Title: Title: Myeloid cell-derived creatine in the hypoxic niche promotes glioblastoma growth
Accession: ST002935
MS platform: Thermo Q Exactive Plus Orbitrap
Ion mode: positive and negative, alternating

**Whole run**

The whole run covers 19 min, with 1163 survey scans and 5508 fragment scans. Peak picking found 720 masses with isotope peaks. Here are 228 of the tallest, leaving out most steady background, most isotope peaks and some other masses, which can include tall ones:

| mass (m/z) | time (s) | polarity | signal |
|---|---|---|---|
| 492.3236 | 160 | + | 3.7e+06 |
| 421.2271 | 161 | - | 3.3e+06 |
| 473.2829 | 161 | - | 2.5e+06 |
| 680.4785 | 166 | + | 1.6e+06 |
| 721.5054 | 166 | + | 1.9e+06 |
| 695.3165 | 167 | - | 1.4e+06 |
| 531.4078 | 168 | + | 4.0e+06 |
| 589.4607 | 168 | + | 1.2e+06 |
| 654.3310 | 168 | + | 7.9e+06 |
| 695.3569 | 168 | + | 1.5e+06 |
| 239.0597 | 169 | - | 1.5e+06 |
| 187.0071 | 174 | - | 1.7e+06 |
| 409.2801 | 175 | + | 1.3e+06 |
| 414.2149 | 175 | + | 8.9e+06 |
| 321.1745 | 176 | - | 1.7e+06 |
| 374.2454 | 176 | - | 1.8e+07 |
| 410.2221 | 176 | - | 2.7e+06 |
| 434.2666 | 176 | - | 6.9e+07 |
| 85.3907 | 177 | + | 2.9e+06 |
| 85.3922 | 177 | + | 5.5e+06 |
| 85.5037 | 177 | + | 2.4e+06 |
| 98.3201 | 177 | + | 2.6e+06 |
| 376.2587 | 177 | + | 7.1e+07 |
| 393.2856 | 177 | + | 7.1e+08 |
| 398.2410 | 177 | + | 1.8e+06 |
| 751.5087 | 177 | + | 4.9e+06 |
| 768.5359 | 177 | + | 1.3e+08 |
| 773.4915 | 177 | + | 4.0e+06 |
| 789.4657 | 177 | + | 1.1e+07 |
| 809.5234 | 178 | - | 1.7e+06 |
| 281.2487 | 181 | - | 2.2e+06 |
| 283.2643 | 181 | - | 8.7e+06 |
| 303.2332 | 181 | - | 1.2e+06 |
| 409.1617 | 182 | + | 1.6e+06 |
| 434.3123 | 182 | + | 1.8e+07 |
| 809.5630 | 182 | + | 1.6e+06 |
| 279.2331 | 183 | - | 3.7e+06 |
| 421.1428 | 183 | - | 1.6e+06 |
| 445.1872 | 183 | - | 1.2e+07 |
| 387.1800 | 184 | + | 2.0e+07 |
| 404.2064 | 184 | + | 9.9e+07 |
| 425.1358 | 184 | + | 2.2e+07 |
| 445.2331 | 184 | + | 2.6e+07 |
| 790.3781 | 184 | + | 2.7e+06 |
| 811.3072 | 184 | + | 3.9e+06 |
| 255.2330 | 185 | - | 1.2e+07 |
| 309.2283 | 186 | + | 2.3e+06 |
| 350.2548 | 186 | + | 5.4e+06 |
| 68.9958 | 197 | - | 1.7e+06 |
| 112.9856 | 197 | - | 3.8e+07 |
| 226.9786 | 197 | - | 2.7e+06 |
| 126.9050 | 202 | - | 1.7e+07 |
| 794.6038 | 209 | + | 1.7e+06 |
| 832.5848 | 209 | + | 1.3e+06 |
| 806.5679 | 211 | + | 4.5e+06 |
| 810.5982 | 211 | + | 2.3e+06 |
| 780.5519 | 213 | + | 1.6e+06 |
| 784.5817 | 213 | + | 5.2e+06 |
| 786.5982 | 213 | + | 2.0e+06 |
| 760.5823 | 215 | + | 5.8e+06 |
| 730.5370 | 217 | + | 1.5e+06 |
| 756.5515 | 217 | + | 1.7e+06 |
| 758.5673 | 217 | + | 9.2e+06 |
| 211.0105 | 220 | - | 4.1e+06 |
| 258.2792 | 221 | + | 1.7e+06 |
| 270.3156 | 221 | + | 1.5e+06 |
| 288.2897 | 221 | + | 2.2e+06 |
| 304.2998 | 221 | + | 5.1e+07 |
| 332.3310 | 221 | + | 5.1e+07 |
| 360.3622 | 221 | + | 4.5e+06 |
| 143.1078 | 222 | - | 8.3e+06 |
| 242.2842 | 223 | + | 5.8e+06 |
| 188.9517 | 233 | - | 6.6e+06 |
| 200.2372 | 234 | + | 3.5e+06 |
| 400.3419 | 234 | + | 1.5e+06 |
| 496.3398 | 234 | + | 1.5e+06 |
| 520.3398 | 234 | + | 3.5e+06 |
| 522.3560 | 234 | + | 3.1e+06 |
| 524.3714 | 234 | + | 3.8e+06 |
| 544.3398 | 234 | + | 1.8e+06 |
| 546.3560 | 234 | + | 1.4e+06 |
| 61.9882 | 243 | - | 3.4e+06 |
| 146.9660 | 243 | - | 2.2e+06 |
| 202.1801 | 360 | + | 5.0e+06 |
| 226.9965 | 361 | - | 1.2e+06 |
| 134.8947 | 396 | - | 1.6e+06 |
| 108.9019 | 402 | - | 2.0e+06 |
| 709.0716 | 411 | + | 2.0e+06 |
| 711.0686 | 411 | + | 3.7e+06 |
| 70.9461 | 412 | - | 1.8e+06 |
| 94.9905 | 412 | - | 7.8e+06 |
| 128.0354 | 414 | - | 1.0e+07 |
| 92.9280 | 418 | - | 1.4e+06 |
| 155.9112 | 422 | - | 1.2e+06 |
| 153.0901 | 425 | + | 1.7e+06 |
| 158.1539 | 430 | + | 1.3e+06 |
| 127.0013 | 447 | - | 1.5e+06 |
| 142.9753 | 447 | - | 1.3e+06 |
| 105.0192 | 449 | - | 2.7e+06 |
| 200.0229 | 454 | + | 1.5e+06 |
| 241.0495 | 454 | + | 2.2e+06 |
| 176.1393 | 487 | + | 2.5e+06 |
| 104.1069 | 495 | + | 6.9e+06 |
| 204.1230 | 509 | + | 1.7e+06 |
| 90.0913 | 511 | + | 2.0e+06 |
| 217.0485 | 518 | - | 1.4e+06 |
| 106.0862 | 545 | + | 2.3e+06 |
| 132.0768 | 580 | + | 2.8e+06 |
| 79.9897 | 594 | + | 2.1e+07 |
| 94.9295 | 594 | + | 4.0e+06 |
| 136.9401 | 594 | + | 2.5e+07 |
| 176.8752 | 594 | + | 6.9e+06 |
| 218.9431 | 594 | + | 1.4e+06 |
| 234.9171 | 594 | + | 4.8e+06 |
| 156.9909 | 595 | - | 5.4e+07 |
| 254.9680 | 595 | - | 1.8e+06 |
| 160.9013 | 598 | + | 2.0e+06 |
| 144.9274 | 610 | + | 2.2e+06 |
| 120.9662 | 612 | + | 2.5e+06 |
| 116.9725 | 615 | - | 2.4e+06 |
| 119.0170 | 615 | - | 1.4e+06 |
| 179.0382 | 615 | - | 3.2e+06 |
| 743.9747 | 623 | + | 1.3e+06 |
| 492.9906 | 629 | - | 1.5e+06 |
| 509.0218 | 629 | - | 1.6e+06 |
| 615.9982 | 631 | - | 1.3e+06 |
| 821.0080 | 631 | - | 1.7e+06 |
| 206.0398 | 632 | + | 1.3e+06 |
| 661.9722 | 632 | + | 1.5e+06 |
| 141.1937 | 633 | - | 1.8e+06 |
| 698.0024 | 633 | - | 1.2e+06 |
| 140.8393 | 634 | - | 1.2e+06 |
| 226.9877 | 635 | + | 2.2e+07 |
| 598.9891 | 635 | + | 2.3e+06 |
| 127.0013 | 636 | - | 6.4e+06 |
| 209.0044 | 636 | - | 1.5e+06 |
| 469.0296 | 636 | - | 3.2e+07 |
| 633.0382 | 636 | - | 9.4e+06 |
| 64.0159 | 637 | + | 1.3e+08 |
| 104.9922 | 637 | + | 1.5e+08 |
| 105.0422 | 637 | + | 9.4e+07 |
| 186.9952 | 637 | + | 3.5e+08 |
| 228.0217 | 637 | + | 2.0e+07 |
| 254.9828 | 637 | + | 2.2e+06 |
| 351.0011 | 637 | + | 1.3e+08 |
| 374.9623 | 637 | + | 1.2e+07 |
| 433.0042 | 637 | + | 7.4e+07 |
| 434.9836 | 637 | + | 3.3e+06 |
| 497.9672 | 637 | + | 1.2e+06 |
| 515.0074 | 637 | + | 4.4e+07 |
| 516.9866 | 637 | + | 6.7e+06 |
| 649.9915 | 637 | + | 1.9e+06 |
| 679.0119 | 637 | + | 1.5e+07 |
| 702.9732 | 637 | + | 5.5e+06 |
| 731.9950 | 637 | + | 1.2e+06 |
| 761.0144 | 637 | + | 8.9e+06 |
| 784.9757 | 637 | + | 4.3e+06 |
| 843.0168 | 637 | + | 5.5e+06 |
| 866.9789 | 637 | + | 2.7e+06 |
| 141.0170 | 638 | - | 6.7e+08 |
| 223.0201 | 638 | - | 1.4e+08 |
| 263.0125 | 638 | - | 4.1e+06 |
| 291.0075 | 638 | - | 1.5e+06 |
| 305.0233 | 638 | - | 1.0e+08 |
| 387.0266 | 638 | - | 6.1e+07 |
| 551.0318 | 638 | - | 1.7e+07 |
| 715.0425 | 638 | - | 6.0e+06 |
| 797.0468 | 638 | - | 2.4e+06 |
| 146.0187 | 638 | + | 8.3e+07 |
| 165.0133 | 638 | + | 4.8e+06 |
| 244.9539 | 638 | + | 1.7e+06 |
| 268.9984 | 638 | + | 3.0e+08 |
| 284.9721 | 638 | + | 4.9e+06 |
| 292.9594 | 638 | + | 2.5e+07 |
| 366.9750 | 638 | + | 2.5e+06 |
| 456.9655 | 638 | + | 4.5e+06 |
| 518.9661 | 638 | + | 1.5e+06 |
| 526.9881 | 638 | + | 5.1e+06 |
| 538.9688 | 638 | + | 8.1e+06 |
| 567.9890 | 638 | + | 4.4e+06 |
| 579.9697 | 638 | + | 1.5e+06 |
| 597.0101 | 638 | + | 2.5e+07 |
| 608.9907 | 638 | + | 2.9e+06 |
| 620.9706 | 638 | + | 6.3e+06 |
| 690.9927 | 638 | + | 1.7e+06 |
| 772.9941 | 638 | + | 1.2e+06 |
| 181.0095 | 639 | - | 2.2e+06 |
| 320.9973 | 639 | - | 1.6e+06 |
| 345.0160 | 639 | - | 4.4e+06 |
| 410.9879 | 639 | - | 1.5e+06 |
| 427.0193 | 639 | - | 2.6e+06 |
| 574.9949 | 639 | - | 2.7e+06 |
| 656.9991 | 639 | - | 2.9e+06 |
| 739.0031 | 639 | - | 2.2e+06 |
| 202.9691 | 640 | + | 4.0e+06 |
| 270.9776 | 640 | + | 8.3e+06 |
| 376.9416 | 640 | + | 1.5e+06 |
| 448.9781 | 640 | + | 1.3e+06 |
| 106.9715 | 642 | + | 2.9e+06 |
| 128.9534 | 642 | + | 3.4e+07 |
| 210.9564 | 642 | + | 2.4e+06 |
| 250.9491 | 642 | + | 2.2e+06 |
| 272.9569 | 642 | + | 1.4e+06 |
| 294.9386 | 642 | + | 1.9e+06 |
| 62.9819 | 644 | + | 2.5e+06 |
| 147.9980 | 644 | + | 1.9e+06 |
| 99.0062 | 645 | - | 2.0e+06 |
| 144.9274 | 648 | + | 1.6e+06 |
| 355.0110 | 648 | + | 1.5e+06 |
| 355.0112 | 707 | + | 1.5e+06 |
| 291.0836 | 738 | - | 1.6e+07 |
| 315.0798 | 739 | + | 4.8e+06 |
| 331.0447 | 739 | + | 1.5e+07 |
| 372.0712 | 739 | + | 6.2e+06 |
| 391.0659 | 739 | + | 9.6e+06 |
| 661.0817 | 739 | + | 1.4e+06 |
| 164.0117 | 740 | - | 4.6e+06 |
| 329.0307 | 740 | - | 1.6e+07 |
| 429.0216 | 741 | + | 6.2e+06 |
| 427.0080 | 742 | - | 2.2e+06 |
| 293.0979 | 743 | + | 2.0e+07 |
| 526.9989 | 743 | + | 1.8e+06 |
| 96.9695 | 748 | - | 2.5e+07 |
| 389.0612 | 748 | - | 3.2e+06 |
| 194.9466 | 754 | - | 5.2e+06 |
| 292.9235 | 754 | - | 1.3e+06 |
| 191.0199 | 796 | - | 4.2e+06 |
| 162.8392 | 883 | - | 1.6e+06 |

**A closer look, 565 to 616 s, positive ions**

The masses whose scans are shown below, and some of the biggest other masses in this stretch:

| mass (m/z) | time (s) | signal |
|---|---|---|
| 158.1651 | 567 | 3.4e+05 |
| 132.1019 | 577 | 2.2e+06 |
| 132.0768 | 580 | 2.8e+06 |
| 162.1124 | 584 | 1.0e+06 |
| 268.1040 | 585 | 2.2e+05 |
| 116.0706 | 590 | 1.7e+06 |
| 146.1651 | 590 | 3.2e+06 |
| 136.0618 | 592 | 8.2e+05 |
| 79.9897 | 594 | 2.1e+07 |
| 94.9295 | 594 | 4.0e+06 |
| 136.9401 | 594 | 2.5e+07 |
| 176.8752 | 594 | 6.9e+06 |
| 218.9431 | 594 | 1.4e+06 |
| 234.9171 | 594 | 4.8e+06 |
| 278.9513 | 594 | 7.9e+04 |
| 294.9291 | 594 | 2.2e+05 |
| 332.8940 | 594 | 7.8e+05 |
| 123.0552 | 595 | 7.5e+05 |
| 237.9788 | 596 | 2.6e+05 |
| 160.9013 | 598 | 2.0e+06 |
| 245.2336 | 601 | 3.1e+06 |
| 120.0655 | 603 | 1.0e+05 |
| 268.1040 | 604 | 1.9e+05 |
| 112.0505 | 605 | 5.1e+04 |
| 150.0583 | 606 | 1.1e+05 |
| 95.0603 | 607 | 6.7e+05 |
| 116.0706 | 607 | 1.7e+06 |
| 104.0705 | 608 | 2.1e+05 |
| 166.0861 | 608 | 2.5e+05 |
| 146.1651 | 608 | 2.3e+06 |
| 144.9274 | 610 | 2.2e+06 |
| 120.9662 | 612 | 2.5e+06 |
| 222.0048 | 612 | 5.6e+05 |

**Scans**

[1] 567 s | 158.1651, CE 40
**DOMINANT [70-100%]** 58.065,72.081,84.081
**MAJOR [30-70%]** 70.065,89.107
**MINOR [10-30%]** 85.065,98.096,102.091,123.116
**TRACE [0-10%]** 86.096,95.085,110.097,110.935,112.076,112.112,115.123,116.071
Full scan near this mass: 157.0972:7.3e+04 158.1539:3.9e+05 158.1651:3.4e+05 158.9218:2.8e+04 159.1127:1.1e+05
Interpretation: Likely formula C8H19N3 ([M+H]+, ion C8H20N3+). Class: Organonitrogen compounds.
Candidates for C8H19N3 [M+H]+, with the chance of each:
NCC=CCNCCCCN (in silico): 0.15
CNCCCNCC=CCN (in silico): 0.03
not listed: 0.82
Peak formulas, by exact mass:
m/z 58.065 C3H8N+ loss of C5H12N2
m/z 70.065 C4H8N+ loss of C4H12N2
m/z 72.081 C4H10N+ loss of C4H10N2
m/z 84.081 C5H10N+ loss of C3H10N2
m/z 86.096 C5H12N+ loss of C3H8N2
m/z 89.107 C4H13N2+ loss of C4H7N
m/z 98.096 C6H12N+ loss of C2H8N2
m/z 112.112 C7H14N+ loss of CH6N2
m/z 115.123 C6H15N2+ loss of C2H5N

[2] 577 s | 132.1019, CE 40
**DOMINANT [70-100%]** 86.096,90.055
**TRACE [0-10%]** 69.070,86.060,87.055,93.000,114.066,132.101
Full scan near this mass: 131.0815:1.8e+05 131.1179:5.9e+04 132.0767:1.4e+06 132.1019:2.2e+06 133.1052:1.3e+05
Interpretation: Likely formula C6H13NO2 ([M+H]+, ion C6H14NO2+). Class: Carboxylic acids and derivatives.
Candidates for C6H13NO2 [M+H]+, with the chance of each:
Leucine, CC(C)CC(N)C(=O)O: 0.33
Isoleucine, CCC(C)C(N)C(=O)O: 0.06
not listed: 0.61
Peak formulas, by exact mass:
m/z 69.070 C5H9+ loss of CH5NO2
m/z 86.096 C5H12N+ loss of CH2O2
m/z 90.055 C3H8NO2+ loss of C3H6
m/z 132.101 C6H14NO2+ (precursor)

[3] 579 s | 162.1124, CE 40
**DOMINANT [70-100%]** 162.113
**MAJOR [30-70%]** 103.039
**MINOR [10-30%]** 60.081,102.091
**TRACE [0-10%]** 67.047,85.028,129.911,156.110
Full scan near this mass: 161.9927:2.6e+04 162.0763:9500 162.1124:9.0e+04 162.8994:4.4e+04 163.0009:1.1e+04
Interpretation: Ion formula C7H16NO3+; adduct and structure open.
Peak formulas, by exact mass:
m/z 60.081 C3H10N+ loss of C4H6O3
m/z 85.028 C4H5O2+
m/z 102.091 C5H12NO+ loss of C2H4O2
m/z 103.039 C4H7O3+ loss of C3H9N
m/z 162.113 C7H16NO3+ (precursor)

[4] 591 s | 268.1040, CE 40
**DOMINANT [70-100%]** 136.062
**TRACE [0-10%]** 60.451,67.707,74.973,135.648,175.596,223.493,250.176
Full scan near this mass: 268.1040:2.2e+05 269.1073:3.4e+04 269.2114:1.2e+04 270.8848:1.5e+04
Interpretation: Ion formula C10H14N5O4+; adduct and structure open.
Candidates for C10H13N5O4 [M+H]+, with the chance of each:
2-(hydroxymethyl)-5-(2-imino-1H-purin-9-yl)oxolane-3,4-diol, N=c1nc2c(c[nH]1)ncn2C1OC(CO)C(O)C1O: 0.14
Adenosine, Nc1ncnc2c1ncn2C1OC(CO)C(O)C1O: 0.09
2-(6-aminopurin-9-yl)oxane-3,4,5-triol, Nc1ncnc2c1ncn2C1OCC(O)C(O)C1O: 0.05
Nc1nncc2c1ncn2C1OC(CO)C(O)C1O: 0.04
not listed: 0.68
Peak formulas, by exact mass:
m/z 136.062 C5H6N5+ loss of C5H8O4

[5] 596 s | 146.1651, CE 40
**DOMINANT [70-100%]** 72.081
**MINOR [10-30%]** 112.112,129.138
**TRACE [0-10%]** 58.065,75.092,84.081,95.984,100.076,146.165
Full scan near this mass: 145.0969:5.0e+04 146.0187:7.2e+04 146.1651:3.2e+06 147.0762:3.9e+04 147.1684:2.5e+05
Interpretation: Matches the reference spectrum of spermidine. Formula C7H19N3, ion [M+H]+, structure NCCCCNCCCN. Class: Organonitrogen compounds.
Peak formulas, by exact mass:
m/z 58.065 C3H8N+ loss of C4H12N2
m/z 72.081 C4H10N+ loss of C3H10N2
m/z 75.092 C3H11N2+ loss of C4H9N
m/z 129.138 C7H17N2+ loss of NH3
m/z 146.165 C7H20N3+ (precursor)

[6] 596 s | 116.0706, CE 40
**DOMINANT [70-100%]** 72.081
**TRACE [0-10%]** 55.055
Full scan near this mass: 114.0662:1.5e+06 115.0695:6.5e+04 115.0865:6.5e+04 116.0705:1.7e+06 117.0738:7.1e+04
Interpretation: Ion formula C5H10NO2+; adduct and structure open.
Peak formulas, by exact mass:
m/z 55.055 C4H7+ loss of CH3NO2
m/z 72.081 C4H10N+ loss of CO2

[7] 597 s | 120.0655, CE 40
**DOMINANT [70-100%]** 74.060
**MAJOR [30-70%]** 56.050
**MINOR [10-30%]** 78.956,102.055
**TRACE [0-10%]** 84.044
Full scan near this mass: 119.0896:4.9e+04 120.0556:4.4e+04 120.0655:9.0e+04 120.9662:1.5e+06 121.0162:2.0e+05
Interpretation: Likely formula C4H9NO3 ([M+H]+, ion C4H10NO3+).
Candidates for C4H9NO3 [M+H]+, with the chance of each:
threonine, CC(O)C(N)C(=O)O: 0.16
not listed: 0.84
Peak formulas, by exact mass:
m/z 56.050 C3H6N+ loss of CH2O2 + H2O
m/z 74.060 C3H8NO+ loss of CH2O2
m/z 84.044 C4H6NO+ loss of 2 H2O
m/z 102.055 C4H8NO2+ loss of H2O

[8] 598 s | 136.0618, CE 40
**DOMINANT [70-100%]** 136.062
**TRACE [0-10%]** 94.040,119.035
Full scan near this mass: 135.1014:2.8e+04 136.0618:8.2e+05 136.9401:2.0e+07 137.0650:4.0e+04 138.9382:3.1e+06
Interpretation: Ion formula C5H6N5+; adduct and structure open.
Peak formulas, by exact mass:
m/z 94.040 C4H4N3+ loss of CH2N2
m/z 119.035 C5H3N4+ loss of NH3
m/z 136.062 C5H6N5+ (precursor)

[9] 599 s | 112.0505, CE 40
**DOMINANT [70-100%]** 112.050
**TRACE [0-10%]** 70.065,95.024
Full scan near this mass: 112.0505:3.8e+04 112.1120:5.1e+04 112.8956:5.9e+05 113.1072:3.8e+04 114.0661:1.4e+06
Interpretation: Likely formula C4H5N3O ([M+H]+, ion C4H6N3O+). The spectrum may be mixed.
Peak formulas, by exact mass:
m/z 95.024 C4H3N2O+ loss of NH3
m/z 112.050 C4H6N3O+ (precursor)

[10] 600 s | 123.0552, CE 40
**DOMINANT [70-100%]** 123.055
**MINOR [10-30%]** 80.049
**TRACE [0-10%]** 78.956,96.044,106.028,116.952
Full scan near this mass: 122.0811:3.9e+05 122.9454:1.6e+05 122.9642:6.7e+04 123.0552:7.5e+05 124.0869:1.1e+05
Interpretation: Likely formula C6H6N2O ([M+H]+, ion C6H7N2O+).
Candidates for C6H6N2O [M+H]+, with the chance of each:
Nicotinamide, NC(=O)c1cccnc1: 0.48
Isonicotinamide, NC(=O)c1ccncc1: 0.12
not listed: 0.40
Peak formulas, by exact mass:
m/z 80.049 C5H6N+ loss of HNCO
m/z 96.044 C5H6NO+ loss of HCN
m/z 106.028 C6H4NO+ loss of NH3
m/z 123.055 C6H7N2O+ (precursor)

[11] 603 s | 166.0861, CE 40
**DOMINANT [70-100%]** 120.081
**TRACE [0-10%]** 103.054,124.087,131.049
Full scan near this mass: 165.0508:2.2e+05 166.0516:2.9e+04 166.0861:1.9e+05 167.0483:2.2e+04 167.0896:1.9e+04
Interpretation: Phenylalanine, NC(Cc1ccccc1)C(=O)O; C9H11NO2, [M+H]+. No standard was run. Class: Carboxylic acids and derivatives.
Candidates for C9H11NO2 [M+H]+, with the chance of each:
Phenylalanine, NC(Cc1ccccc1)C(=O)O: 0.94
not listed: 0.06
Peak formulas, by exact mass:
m/z 103.054 C8H7+ loss of CH5NO2
m/z 120.081 C8H10N+ phenylalanine immonium

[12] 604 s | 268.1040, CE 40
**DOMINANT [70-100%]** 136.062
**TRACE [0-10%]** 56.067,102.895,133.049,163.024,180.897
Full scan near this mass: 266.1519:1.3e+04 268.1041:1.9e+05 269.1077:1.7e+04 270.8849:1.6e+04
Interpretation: Ion formula C10H14N5O4+; adduct and structure open.
Candidates for C10H13N5O4 [M+H]+, with the chance of each:
2-(hydroxymethyl)-5-(2-imino-1H-purin-9-yl)oxolane-3,4-diol, N=c1nc2c(c[nH]1)ncn2C1OC(CO)C(O)C1O: 0.18
Adenosine, Nc1ncnc2c1ncn2C1OC(CO)C(O)C1O: 0.07
Nc1nncc2c1ncn2C1OC(CO)C(O)C1O: 0.05
2-(6-aminopurin-9-yl)oxane-3,4,5-triol, Nc1ncnc2c1ncn2C1OCC(O)C(O)C1O: 0.05
not listed: 0.65
Peak formulas, by exact mass:
m/z 136.062 C5H6N5+ loss of C5H8O4

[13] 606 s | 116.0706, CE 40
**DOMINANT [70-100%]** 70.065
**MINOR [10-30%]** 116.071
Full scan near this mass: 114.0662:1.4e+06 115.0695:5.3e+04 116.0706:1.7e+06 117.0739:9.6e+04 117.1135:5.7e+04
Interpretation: Ion formula C5H10NO2+; adduct and structure open. A better scan would help confirm this.
Peak formulas, by exact mass:
m/z 70.065 C4H8N+ loss of CH2O2
m/z 116.071 C5H10NO2+ (precursor)

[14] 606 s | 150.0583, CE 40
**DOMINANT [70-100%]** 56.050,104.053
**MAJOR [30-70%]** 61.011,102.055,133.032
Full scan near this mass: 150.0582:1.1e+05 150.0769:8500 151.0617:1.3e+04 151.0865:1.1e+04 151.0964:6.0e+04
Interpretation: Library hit: Methionine; C5H11NO2S; [M+H]+; CSCCC(N)C(=O)O. (Organic acids and derivatives > Carboxylic acids and derivatives).
Peak formulas, by exact mass:
m/z 56.050 C3H6N+ loss of C2H6O2S
m/z 61.011 C2H5S+ loss of C3H7NO2
m/z 102.055 C4H8NO2+ loss of CH4S
m/z 104.053 C4H10NS+ loss of CH2O2
m/z 133.032 C5H9O2S+ loss of NH3

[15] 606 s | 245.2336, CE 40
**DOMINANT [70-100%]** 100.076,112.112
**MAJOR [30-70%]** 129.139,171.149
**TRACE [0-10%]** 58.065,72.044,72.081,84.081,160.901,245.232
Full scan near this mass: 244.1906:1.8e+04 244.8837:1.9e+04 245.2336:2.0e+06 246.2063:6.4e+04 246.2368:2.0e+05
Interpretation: [M+H]+, C12H28N4O, CC(=O)NCCCNCCCCNCCCN, N1-acetylspermine [level 2].
Peak formulas, by exact mass:
m/z 58.065 C3H8N+ loss of C9H21N3O
m/z 72.044 C3H6NO+ loss of C9H23N3
m/z 84.081 C5H10N+ loss of C7H19N3O
m/z 100.076 C5H10NO+ loss of C7H19N3
m/z 112.112 C7H14N+ loss of C5H15N3O
m/z 129.139 C7H17N2+ loss of C5H12N2O
m/z 171.149 C9H19N2O+ loss of C3H10N2
m/z 245.232 C12H29N4O+ (precursor)

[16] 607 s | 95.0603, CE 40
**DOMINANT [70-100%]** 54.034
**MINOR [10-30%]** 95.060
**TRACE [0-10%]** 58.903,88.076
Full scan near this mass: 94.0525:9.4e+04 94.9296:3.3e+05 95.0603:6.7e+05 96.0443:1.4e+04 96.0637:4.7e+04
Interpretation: Ion formula C5H7N2+; adduct and structure open.
Peak formulas, by exact mass:
m/z 54.034 C3H4N+ loss of C2H3N
m/z 95.060 C5H7N2+ (precursor)

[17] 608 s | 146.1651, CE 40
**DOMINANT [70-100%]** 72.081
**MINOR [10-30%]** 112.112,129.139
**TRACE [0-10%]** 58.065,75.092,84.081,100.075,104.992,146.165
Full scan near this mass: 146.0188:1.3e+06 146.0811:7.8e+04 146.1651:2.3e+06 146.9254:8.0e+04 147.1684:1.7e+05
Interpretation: C7H19N3, seen as [M+H]+. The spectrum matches spermidine, NCCCCNCCCN (MSI level 2).
Peak formulas, by exact mass:
m/z 58.065 C3H8N+ loss of C4H12N2
m/z 72.081 C4H10N+ loss of C3H10N2
m/z 75.092 C3H11N2+ loss of C4H9N
m/z 129.139 C7H17N2+ loss of NH3
m/z 146.165 C7H20N3+ (precursor)

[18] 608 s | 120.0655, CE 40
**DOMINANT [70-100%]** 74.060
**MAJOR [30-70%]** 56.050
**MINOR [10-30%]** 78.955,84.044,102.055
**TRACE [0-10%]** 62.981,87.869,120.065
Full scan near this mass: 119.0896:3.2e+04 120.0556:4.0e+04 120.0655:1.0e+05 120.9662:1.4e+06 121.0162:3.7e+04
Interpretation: Likely formula C4H9NO3 ([M+H]+, ion C4H10NO3+). Class: Carboxylic acids and derivatives.
Candidates for C4H9NO3 [M+H]+, with the chance of each:
threonine, CC(O)C(N)C(=O)O: 0.16
not listed: 0.84
Peak formulas, by exact mass:
m/z 56.050 C3H6N+ loss of CH2O2 + H2O
m/z 74.060 C3H8NO+ loss of CH2O2
m/z 84.044 C4H6NO+ loss of 2 H2O
m/z 102.055 C4H8NO2+ loss of H2O
m/z 120.065 C4H10NO3+ (precursor)

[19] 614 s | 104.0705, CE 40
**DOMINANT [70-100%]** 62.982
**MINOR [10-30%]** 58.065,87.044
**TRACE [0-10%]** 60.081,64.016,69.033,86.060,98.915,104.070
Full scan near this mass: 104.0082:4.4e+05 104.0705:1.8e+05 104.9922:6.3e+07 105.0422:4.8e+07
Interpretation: Likely formula C4H9NO2 ([M+H]+, ion C4H10NO2+). Some main peaks are unassigned, so the spectrum may be mixed. The spectrum may be mixed.

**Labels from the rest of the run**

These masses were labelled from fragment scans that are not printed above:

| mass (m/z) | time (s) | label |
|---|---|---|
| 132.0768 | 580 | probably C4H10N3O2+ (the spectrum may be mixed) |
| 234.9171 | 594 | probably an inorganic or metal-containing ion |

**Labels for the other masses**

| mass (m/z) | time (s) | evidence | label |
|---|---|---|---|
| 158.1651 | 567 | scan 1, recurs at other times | probably C8H19N3 [M+H]+ (perhaps background, or a peak's tail) |
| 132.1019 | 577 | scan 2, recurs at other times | probably C6H13NO2 [M+H]+ (perhaps background, or a peak's tail) |
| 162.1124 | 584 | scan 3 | C7H16NO3+ |
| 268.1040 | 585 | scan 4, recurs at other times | C10H14N5O4+ (perhaps background, or a peak's tail) |
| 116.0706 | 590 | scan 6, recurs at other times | C5H10NO2+ (perhaps background, or a peak's tail) |
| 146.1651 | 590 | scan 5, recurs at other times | putatively spermidine, C7H19N3 [M+H]+ (perhaps background, or a peak's tail) |
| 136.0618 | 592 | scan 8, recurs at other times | C5H6N5+ (perhaps background, or a peak's tail) |
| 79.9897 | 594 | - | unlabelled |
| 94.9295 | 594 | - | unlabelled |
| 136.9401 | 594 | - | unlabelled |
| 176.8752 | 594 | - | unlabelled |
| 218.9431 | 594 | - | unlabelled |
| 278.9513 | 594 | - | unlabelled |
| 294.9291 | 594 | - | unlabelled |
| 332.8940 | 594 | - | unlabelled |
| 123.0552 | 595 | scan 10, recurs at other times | probably C6H6N2O [M+H]+ (perhaps background, or a peak's tail) |
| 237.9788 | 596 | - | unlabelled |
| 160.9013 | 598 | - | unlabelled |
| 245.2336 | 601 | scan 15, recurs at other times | putatively N1-acetylspermine, C12H28N4O [M+H]+ (perhaps background, or a peak's tail) |
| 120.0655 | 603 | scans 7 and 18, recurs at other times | probably C4H9NO3 [M+H]+ (perhaps background, or a peak's tail) |
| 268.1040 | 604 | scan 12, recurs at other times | C10H14N5O4+ (perhaps background, or a peak's tail) |
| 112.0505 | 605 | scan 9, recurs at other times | probably C4H5N3O [M+H]+ (the spectrum may be mixed) (perhaps background, or a peak's tail) |
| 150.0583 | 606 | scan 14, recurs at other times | putatively Methionine, C5H11NO2S [M+H]+ (perhaps background, or a peak's tail) |
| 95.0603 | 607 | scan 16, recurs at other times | C5H7N2+ (perhaps background, or a peak's tail) |
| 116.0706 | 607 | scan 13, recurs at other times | probably C5H10NO2+ (perhaps background, or a peak's tail) |
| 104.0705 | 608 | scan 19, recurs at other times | probably C4H9NO2 [M+H]+ (the spectrum may be mixed) (perhaps background, or a peak's tail) |
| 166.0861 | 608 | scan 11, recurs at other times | Phenylalanine, C9H11NO2 [M+H]+ (perhaps background, or a peak's tail) |
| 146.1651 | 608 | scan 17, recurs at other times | putatively spermidine, C7H19N3 [M+H]+ (perhaps background, or a peak's tail) |
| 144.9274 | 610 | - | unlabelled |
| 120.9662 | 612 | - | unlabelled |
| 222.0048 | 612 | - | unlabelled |